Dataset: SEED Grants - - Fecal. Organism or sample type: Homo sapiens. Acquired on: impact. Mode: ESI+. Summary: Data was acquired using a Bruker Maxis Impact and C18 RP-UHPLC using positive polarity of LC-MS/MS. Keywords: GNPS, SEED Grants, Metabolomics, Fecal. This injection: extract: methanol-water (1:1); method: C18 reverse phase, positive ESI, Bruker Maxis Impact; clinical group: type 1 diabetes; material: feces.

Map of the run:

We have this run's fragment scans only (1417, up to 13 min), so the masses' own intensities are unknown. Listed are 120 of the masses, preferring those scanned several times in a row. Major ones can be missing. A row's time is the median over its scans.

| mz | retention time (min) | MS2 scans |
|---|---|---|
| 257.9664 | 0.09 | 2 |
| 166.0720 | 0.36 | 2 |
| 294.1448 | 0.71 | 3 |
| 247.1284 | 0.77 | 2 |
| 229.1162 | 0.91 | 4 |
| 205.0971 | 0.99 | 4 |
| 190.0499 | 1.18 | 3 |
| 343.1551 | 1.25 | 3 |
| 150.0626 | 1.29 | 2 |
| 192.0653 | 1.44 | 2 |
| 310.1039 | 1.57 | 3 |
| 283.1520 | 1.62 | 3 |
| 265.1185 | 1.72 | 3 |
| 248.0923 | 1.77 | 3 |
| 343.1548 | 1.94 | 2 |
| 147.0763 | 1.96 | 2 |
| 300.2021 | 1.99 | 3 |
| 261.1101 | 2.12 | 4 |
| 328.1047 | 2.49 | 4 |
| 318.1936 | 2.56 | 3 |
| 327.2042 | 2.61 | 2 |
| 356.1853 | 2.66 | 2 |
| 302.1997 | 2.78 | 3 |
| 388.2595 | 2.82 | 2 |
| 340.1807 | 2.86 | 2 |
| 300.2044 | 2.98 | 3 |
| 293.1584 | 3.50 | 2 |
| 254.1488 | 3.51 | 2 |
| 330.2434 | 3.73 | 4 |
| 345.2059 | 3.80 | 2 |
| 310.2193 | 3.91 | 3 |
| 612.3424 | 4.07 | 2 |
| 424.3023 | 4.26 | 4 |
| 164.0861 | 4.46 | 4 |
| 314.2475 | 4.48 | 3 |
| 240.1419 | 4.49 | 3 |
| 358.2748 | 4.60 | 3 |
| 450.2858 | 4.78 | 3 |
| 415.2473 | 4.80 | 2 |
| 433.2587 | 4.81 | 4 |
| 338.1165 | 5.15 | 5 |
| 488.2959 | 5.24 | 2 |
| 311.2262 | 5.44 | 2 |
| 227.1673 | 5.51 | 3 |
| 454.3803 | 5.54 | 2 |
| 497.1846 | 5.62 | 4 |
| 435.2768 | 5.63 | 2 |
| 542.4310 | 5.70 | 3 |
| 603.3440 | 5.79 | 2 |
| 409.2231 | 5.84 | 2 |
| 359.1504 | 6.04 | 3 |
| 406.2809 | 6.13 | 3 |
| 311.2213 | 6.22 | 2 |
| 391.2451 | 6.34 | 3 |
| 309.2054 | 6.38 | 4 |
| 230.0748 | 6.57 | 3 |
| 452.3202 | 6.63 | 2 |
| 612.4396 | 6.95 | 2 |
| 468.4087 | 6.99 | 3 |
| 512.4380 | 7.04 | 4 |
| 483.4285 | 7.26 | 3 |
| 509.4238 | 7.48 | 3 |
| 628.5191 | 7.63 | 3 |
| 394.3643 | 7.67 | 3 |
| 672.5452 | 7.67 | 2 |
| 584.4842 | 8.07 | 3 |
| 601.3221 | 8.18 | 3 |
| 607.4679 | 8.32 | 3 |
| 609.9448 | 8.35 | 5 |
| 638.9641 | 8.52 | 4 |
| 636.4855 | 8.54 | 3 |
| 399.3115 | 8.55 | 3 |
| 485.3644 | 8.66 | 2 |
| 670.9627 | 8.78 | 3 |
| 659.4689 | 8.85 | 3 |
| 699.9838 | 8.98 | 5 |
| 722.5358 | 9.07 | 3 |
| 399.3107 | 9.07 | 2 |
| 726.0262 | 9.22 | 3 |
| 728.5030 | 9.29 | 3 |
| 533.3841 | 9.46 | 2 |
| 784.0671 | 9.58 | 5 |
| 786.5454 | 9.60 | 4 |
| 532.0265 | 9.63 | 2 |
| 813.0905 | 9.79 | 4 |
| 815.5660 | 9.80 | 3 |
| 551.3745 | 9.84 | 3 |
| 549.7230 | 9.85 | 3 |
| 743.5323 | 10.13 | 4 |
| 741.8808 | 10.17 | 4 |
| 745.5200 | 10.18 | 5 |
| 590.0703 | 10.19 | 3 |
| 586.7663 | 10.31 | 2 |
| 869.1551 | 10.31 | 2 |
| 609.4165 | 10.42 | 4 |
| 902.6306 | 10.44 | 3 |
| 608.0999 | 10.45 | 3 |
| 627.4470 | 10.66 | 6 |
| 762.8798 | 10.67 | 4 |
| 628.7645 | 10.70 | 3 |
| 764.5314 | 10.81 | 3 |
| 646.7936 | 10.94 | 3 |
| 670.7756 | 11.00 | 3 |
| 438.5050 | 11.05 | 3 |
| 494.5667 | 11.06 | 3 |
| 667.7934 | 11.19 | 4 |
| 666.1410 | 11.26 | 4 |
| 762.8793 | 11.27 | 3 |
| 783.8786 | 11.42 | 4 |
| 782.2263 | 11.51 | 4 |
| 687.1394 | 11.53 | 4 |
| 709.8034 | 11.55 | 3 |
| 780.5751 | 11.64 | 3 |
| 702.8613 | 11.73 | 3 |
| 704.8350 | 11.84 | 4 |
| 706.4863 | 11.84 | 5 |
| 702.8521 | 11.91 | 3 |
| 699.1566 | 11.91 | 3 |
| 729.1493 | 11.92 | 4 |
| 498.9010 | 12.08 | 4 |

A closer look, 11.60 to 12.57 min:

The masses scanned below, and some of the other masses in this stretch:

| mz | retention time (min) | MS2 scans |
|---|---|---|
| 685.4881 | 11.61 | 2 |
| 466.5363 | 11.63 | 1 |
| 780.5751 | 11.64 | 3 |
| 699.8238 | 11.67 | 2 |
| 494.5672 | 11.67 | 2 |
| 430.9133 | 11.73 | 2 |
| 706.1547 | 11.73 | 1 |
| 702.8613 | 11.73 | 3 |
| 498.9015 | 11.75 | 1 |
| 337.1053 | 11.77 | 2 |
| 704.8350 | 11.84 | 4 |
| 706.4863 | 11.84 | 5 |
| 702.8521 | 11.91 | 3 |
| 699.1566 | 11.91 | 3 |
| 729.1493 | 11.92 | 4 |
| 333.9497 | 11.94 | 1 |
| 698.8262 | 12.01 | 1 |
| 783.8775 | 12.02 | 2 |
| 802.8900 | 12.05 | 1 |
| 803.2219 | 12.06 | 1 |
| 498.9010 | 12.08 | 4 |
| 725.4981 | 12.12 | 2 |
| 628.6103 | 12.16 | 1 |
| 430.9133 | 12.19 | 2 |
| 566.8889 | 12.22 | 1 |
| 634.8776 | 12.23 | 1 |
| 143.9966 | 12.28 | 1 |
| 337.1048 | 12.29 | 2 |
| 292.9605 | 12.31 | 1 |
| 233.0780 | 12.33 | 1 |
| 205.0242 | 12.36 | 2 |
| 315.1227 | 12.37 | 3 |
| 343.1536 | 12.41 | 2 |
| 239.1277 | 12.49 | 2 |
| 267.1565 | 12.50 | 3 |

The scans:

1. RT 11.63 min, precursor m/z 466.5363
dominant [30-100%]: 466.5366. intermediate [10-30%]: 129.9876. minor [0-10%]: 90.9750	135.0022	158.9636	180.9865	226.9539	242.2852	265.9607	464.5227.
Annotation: Likely inorganic or metal-containing ion. (p = 0.80)

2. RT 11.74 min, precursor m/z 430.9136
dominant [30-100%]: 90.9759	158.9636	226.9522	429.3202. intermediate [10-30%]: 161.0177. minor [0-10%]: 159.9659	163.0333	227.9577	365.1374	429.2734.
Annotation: Likely salt cluster ion. (p = 0.84)

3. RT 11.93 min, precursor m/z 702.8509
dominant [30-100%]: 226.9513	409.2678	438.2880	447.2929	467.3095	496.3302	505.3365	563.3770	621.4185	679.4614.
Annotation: Likely salt cluster ion: C7H14O21P2Na9+. This scan alone may not settle the call. (p = 0.71)

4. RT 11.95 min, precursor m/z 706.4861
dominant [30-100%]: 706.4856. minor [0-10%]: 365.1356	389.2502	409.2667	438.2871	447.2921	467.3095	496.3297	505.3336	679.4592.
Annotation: Ranked ion formulas (unconfirmed): C40H68NO9+ 0.15.

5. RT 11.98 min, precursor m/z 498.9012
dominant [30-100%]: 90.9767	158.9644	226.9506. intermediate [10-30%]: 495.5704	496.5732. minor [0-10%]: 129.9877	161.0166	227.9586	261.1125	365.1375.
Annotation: Likely salt cluster ion. (p = 0.80)

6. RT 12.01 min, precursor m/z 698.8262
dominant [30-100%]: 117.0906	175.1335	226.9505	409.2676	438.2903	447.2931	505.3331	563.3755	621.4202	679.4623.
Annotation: Likely inorganic or metal-containing ion. This scan alone may not settle the call. (p = 0.77)

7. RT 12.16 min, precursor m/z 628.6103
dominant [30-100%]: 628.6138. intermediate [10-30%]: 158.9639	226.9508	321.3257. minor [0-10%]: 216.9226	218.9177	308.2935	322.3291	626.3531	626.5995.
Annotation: Likely formula C41H78N3O ([M]+, ion C41H78N3O+).

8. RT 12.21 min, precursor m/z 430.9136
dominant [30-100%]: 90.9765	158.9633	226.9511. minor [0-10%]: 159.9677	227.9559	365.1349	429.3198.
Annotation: Likely salt cluster ion. (p = 0.80)

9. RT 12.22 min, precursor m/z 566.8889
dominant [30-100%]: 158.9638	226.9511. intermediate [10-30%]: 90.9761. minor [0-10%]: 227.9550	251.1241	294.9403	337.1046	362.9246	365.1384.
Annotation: Likely salt cluster ion. (p = 0.80)

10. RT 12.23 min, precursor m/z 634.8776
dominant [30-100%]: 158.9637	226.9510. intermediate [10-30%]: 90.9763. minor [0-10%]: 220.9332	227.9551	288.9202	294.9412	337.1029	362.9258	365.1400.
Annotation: Likely salt cluster ion. (p = 0.80)

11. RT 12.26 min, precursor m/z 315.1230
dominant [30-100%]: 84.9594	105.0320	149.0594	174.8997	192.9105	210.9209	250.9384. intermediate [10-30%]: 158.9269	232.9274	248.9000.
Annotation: [M+H]+ of C18H18O5, probably Diethylene glycol dibenzoate, O=C(OCCOCCOC(=O)c1ccccc1)c1ccccc1. Much of the strong signal is not assigned to this ion.

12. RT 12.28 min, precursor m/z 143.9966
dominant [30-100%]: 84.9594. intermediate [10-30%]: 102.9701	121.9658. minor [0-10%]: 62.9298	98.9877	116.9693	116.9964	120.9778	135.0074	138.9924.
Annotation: Likely inorganic or metal-containing ion. (p = 0.80)

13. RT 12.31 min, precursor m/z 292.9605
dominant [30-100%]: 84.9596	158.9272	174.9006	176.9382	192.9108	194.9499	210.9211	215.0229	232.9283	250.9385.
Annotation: Likely inorganic or metal-containing ion. (p = 0.80)

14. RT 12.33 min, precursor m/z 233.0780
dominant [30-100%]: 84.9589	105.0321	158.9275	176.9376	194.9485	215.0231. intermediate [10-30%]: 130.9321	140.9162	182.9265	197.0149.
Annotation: Likely inorganic or metal-containing ion. (p = 0.80)

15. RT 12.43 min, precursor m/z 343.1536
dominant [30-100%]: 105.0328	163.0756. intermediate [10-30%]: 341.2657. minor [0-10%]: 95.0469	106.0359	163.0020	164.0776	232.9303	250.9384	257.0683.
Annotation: Likely Di(propylene glycol) dibenzoate, CC(COCC(C)OC(=O)c1ccccc1)OC(=O)c1ccccc1 or a close isomer (C20H22O5, [M+H]+). (p = 0.82). Likely class: Benzene and substituted derivatives.
Structure candidates for C20H22O5 [M+H]+, most likely first:
- Di(propylene glycol) dibenzoate, CC(COCC(C)OC(=O)c1ccccc1)OC(=O)c1ccccc1, p=0.30
- 2-(2-benzoyloxypropoxy)propyl benzoate, CC(COC(=O)c1ccccc1)OCC(C)OC(=O)c1ccccc1, p=0.11
- 3-(3-benzoyloxypropoxy)propyl benzoate, O=C(OCCCOCCCOC(=O)c1ccccc1)c1ccccc1, p=0.10
- 2-(1-benzoyloxypropan-2-yloxy)propyl benzoate, CC(COC(=O)c1ccccc1)OC(C)COC(=O)c1ccccc1, p=0.09
- something else, p=0.40
Annotated peaks:
- m/z 105.0328 C7H5O+
- m/z 163.0756 C10H11O2+ (C10H12O3 lost)

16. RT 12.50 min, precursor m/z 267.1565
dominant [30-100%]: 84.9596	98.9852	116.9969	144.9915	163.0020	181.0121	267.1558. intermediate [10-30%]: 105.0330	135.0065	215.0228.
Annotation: Likely formula C13H24O4 ([M+Na]+, ion C13H24NaO4+). Much of the strong signal is not assigned to this ion.

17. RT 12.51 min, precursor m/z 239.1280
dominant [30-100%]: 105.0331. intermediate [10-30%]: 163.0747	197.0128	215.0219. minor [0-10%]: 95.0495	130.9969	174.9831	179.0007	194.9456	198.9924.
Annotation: Best ion formula, uncertain: C13H19O4+. This spectrum alone may not be enough to confirm it. (p = 0.52).
Annotated peaks:
- m/z 95.0495 C6H7O+ (C7H12O3 lost)
- m/z 105.0331 C7H5O+ (C6H14O3 lost)
- m/z 163.0747 C10H11O2+ (C3H8O2 lost)

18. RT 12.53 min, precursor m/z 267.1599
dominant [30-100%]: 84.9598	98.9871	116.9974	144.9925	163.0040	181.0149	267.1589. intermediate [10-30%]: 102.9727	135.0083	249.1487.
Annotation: Likely formula C13H24O4 ([M+Na]+, ion C13H24NaO4+). Much of the strong signal is not assigned to this ion.

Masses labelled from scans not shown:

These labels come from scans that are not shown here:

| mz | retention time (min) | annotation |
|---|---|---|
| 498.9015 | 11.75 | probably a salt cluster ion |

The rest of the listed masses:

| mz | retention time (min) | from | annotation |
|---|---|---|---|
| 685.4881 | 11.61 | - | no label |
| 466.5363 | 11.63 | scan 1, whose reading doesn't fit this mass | no label |
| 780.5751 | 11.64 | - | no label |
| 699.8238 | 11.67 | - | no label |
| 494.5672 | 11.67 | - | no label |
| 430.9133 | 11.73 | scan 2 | probably a salt cluster ion |
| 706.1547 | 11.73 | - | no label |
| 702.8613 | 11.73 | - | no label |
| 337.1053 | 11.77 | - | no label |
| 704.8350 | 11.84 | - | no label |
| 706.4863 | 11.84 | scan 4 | no label |
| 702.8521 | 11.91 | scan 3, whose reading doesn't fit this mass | no label |
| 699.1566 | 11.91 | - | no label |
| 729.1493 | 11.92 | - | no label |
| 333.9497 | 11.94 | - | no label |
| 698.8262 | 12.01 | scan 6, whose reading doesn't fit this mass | no label |
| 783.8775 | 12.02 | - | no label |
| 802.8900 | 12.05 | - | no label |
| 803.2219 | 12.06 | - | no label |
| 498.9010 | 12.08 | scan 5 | probably a salt cluster ion |
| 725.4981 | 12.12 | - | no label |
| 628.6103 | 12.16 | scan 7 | probably C41H78N3O [M]+ |
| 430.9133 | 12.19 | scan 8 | probably a salt cluster ion |
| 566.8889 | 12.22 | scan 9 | probably a salt cluster ion |
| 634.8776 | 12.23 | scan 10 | probably a salt cluster ion |
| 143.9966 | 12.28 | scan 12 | probably an inorganic or metal-containing ion |
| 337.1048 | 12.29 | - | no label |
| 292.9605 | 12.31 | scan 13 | probably an inorganic or metal-containing ion |
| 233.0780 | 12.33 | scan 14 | probably an inorganic or metal-containing ion |
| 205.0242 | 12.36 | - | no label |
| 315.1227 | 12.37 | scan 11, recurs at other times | likely Diethylene glycol dibenzoate, C18H18O5 [M+H]+ (the spectrum may be mixed), usually a lab contaminant (perhaps background, or a peak's tail) |
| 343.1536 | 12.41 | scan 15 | likely Di(propylene glycol) dibenzoate or an isomer, C20H22O5 [M+H]+, usually a lab contaminant |
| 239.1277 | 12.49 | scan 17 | tentatively C13H19O4+ |
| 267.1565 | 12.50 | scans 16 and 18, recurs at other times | probably C13H24O4 [M+Na]+ (the spectrum may be mixed) (perhaps background, or a peak's tail) |